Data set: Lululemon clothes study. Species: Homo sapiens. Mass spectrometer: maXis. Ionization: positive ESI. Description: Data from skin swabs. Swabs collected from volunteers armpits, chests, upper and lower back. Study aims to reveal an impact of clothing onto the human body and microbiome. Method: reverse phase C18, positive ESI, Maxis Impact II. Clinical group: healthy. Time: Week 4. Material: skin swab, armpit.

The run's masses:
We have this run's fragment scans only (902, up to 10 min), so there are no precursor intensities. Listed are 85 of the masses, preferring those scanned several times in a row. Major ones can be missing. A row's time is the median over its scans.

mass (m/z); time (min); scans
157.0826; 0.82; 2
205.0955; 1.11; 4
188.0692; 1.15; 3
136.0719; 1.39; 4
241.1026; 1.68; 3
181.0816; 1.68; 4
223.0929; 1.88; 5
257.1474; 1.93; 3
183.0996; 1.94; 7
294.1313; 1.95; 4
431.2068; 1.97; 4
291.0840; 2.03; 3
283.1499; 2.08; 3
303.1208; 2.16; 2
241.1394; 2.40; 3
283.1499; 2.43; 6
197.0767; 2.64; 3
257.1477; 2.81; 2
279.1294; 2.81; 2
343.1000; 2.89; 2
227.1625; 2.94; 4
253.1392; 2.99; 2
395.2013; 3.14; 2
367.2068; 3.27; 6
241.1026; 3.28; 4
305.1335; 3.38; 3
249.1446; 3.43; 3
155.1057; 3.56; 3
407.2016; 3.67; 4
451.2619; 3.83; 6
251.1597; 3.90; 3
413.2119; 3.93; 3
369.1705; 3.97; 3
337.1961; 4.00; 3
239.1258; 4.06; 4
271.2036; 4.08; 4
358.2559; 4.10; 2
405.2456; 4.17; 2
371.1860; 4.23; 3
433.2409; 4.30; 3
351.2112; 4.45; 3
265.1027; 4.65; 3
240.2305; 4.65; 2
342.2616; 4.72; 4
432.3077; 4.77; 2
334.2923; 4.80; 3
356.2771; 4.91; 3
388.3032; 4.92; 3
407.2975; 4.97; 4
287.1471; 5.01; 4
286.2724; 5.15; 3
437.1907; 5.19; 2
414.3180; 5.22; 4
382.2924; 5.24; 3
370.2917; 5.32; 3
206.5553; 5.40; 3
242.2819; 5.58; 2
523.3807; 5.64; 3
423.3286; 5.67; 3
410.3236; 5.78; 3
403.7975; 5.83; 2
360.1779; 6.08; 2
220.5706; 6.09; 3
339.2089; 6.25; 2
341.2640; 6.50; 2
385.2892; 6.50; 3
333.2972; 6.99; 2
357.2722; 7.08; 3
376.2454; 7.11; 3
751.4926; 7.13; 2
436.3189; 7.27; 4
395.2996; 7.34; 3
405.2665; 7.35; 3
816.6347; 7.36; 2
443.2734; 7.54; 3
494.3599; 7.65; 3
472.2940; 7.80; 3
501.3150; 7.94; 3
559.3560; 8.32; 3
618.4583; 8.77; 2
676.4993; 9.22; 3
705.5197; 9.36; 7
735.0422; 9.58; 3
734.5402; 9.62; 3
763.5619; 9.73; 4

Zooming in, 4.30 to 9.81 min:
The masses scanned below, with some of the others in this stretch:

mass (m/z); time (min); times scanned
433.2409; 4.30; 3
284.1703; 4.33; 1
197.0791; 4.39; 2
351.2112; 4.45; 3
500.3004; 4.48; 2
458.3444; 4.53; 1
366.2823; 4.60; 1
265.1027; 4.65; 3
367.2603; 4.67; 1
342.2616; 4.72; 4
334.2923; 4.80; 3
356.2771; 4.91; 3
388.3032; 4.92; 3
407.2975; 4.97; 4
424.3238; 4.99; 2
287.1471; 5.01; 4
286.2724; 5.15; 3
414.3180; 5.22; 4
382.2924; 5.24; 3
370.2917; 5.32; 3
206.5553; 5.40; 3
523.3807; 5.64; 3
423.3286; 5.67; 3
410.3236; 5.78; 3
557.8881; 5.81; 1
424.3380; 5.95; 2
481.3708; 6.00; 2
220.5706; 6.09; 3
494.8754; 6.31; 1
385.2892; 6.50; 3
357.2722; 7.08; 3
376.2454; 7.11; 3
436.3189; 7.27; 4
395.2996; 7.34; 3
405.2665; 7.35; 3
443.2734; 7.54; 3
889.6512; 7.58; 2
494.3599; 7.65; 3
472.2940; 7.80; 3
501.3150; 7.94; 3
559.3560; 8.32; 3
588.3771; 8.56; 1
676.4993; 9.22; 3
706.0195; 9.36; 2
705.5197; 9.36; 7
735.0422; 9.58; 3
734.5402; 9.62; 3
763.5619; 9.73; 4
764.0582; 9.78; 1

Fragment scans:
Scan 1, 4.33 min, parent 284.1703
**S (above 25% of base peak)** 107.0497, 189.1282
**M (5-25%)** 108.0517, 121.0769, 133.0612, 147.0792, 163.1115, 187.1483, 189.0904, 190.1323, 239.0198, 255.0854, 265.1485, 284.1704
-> Ion formula probably C19H23O2+. What was isolated is the M+1 isotope of that ion.

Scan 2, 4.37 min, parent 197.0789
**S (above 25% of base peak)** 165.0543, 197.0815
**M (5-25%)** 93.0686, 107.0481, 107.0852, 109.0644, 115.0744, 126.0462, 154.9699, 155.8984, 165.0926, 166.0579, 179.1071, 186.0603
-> Ion formula probably C10H13O4+. Class: Benzene and substituted derivatives.
Assigned peaks:
  197.0815: C10H13O4+ (precursor)
  165.0543: C9H9O3+
  115.0744: C6H11O2+
  109.0644: C7H9O+
  107.0852: C8H11+
  107.0481: C7H7O+
  93.0686: C7H9+
Ranked candidates for C10H12O4 [M+H]+:
  0.13 Methyl beta-orcinolcarboxylate, COC(=O)c1c(C)cc(O)c(C)c1O
  0.87 not listed

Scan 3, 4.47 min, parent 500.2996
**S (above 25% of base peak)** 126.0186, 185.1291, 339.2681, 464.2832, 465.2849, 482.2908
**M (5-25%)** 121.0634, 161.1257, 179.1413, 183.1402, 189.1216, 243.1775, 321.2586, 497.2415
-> [M+H]+ of C26H45NO6S; a weak lead is Taurodeoxycholic acid, CC(CCC(=O)NCCS(=O)(=O)O)C1CCC2C3CCC4CC(O)CCC4(C)C3CC(O)C12C or something close to it. Class: Steroids and steroid derivatives.
Assigned peaks:
  482.2908: C26H44NO5S+
  464.2832: C26H42NO4S+
  243.1775: C14H27OS+
  183.1402: C11H19O2+
  179.1413: C12H19O+
  126.0186: C5H4NO3+
  121.0634: C8H9O+
Ranked candidates for C26H45NO6S [M+H]+:
  0.10 Taurodeoxycholic acid, CC(CCC(=O)NCCS(=O)(=O)O)C1CCC2C3CCC4CC(O)CCC4(C)C3CC(O)C12C
  0.03 Taurochenodeoxycholic acid, CC(CCC(=O)NCCS(=O)(=O)O)C1CCC2C3C(O)CC4CC(O)CCC4(C)C3CCC12C
  0.87 not listed

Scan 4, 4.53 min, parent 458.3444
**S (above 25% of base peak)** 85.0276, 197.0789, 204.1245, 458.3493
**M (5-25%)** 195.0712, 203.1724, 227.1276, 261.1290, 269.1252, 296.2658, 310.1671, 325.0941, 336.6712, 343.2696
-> Lipid: CAR 18:1;O2 (C25H47NO6, [M+H]+).
Assigned peaks:
  458.3493: C25H48NO6+ (precursor)
  227.1276: C12H19O4+
  204.1245: C9H18NO4+
  197.0789: C10H13O4+
  85.0276: C4H5O2+

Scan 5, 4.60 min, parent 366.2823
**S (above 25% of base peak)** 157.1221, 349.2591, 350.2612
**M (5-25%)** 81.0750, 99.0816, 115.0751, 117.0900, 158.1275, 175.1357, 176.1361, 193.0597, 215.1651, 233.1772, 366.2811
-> C18H40NO6+; most likely C18H36O6 as [M+NH4]+. No structure assigned.
Assigned peaks:
  366.2811: C18H40NO6+ (precursor)
  349.2591: C18H37O6+
  157.1221: C9H17O2+
  117.0900: C6H13O2+
  115.0751: C6H11O2+
  99.0816: C6H11O+
Ranked candidates for C18H36O6 [M+NH4]+:
  0.08 CC1COC(C)COC(C)COC(C)COC(C)COC(C)CO1
  0.04 1,5,9,13,17,21-hexaoxacyclotetracosane, C1COCCCOCCCOCCCOCCCOCCCOC1
  0.03 C=CCOCC(C)OCC(C)OCC(C)OCC(C)OCC(C)O
  0.85 not listed

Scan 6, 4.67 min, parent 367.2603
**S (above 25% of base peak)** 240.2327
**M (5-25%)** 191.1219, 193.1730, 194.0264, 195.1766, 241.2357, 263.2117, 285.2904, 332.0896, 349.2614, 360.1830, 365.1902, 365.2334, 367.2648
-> Ion formula probably C18H36N2NaO4+. Another ion of the same compound would help confirm this.
Assigned peaks:
  240.2327: C15H30NO+
  195.1766: C13H23O+

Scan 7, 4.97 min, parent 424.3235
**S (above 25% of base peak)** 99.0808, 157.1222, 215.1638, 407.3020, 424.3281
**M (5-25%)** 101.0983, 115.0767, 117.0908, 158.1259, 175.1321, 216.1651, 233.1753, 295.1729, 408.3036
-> C21H46NO7+; most likely C21H42O7 as [M+NH4]+. No structure assigned.
Assigned peaks:
  424.3281: C21H46NO7+ (precursor)
  407.3020: C21H43O7+
  295.1729: C13H27O7+
  233.1753: C12H25O4+
  215.1638: C12H23O3+
  175.1321: C9H19O3+
  157.1222: C9H17O2+
  117.0908: C6H13O2+
  115.0767: C6H11O2+
  99.0808: C6H11O+
Ranked candidates for C21H42O7 [M+NH4]+:
  0.48 C=CCOCC(C)OCC(C)OCC(C)OCC(C)OCC(C)OCC(C)O
  0.03 1,5,9,13,17,21,25-heptaoxacyclooctacosane, C1COCCCOCCCOCCCOCCCOCCCOCCCOC1
  0.49 not listed

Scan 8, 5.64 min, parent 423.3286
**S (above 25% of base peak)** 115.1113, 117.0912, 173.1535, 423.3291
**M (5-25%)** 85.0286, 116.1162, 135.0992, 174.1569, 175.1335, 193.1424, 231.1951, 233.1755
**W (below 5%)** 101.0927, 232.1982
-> C22H47O7+; most likely C22H46O7 as [M+H]+. No structure assigned.
Assigned peaks:
  423.3291: C22H47O7+ (precursor)
  233.1755: C12H25O4+
  231.1951: C13H27O3+
  193.1424: C9H21O4+
  175.1335: C9H19O3+
  173.1535: C10H21O2+
  117.0912: C6H13O2+
  115.1113: C7H15O+
  85.0286: C4H5O2+
Ranked candidates for C22H46O7 [M+H]+:
  0.23 CC(C)COC(C)COC(C)COC(C)COC(C)COC(C)COC(C)CO
  0.23 CCCCOCC(C)OCC(C)OCC(C)OCC(C)OCC(C)OCC(C)O
  0.15 CCCCOC(C)COC(C)COC(C)COC(C)COC(C)COC(C)CO
  0.39 not listed

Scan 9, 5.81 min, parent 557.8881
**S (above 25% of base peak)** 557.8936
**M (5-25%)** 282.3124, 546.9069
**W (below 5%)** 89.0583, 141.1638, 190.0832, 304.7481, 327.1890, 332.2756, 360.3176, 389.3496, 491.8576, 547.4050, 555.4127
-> Fragments with one fitting formula: 141.1638 C10H21+, 89.0583 C4H9O2+.

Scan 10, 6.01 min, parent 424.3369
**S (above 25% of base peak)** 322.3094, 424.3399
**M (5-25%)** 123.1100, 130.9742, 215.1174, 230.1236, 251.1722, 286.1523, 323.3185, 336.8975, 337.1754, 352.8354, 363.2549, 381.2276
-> No annotation.

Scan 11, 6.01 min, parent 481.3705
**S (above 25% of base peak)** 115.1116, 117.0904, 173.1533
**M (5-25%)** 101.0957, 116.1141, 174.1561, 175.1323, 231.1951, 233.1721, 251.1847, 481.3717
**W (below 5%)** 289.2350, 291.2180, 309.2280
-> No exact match. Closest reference: PPG (7), CC(O)COC(C)COC(C)COC(C)COC(C)COC(C)COC(C)CO ([M+H]+ 425.3109), shifted by +56.0626 (+C4H8). So [M+H]+ of C25H52O8. The formula is firmer than the structure.
Assigned peaks:
  481.3717: C25H53O8+ (precursor)
  291.2180: C15H31O5+
  289.2350: C16H33O4+
  233.1721: C12H25O4+
  231.1951: C13H27O3+
  175.1323: C9H19O3+
  173.1533: C10H21O2+
  117.0904: C6H13O2+
  115.1116: C7H15O+
  101.0957: C6H13O+

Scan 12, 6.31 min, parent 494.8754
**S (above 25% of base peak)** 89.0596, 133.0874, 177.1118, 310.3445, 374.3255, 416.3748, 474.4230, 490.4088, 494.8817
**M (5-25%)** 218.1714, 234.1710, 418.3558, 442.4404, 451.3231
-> Fragments with one fitting formula: 89.0596 C4H9O2+.

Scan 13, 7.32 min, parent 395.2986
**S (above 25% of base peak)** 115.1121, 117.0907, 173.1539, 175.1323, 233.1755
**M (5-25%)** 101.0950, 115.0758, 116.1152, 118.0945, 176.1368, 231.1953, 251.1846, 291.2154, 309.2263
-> C20H43O7+; most likely C20H42O7 as [M+H]+. No structure assigned.
Assigned peaks:
  309.2263: C15H33O6+
  291.2154: C15H31O5+
  251.1846: C12H27O5+
  233.1755: C12H25O4+
  231.1953: C13H27O3+
  175.1323: C9H19O3+
  173.1539: C10H21O2+
  117.0907: C6H13O2+
  115.1121: C7H15O+
  115.0758: C6H11O2+
  101.0950: C6H13O+

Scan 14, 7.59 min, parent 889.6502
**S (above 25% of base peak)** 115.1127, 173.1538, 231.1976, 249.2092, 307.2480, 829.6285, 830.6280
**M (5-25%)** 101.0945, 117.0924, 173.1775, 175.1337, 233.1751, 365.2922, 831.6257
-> Losses from the precursor: C2H4O2 to 829.6285. Fragments with one fitting formula: 173.1775 C8H21N4+.

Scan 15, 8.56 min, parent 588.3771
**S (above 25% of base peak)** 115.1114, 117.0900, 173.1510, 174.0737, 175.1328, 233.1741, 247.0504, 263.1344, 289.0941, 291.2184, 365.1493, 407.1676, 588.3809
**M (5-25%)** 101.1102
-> Not annotated.

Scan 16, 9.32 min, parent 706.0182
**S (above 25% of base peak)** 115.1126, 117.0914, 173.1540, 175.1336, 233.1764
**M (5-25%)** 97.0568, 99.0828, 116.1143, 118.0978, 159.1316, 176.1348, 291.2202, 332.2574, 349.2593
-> Fragments with one fitting formula: 118.0978 C4H12N3O+.

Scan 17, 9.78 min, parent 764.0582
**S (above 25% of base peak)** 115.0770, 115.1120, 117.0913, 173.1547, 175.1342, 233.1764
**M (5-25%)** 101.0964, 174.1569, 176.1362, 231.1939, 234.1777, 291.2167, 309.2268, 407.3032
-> Fragments with one fitting formula: 115.0770 C6H11O2+.

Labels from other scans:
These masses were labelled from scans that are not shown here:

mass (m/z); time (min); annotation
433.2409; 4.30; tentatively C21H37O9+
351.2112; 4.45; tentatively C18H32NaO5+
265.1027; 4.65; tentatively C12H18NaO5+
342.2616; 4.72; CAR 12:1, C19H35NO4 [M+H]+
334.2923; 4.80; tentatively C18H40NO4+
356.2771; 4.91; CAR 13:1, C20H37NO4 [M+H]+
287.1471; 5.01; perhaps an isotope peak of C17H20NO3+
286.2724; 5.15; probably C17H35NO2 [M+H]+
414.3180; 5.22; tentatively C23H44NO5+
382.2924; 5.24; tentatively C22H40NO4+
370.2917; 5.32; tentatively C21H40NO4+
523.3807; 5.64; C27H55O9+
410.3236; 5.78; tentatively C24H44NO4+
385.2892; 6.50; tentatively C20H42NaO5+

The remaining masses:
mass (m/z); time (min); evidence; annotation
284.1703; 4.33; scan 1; perhaps an isotope peak of C19H23O2+
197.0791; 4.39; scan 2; tentatively C10H13O4+
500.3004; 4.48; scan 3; tentatively Taurodeoxycholic acid or an isomer, C26H45NO6S [M+H]+
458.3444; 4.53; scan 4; CAR 18:1;O2, C25H47NO6 [M+H]+
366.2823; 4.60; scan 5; probably C18H36O6 [M+NH4]+
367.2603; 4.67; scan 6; tentatively C18H36N2NaO4+
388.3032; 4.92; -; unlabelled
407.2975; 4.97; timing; probably [M+H]+ of the molecule that gives 424.3238 (C21H42O7)
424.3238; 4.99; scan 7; probably C21H42O7 [M+NH4]+
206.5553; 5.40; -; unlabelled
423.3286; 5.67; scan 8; probably C22H46O7 [M+H]+
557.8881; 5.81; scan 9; unlabelled
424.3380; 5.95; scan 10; unlabelled
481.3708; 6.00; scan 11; probably C25H52O8 [M+H]+
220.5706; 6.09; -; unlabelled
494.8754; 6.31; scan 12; unlabelled
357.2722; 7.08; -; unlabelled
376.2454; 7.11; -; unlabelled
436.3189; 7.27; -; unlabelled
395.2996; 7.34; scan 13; probably C20H42O7 [M+H]+
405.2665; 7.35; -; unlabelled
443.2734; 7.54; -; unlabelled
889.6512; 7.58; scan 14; unlabelled
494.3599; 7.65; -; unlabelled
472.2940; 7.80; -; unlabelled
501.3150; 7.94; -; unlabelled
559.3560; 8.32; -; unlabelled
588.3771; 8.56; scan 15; unlabelled
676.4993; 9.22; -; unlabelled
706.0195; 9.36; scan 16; unlabelled
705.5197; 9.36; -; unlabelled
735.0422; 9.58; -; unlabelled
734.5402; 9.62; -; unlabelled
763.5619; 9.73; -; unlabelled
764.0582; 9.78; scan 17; unlabelled

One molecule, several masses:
- At 4.99 min, 2 masses probably come from one molecule, C21H42O7: 424.3238 [M+NH4]+ and 407.2975 [M+H]+.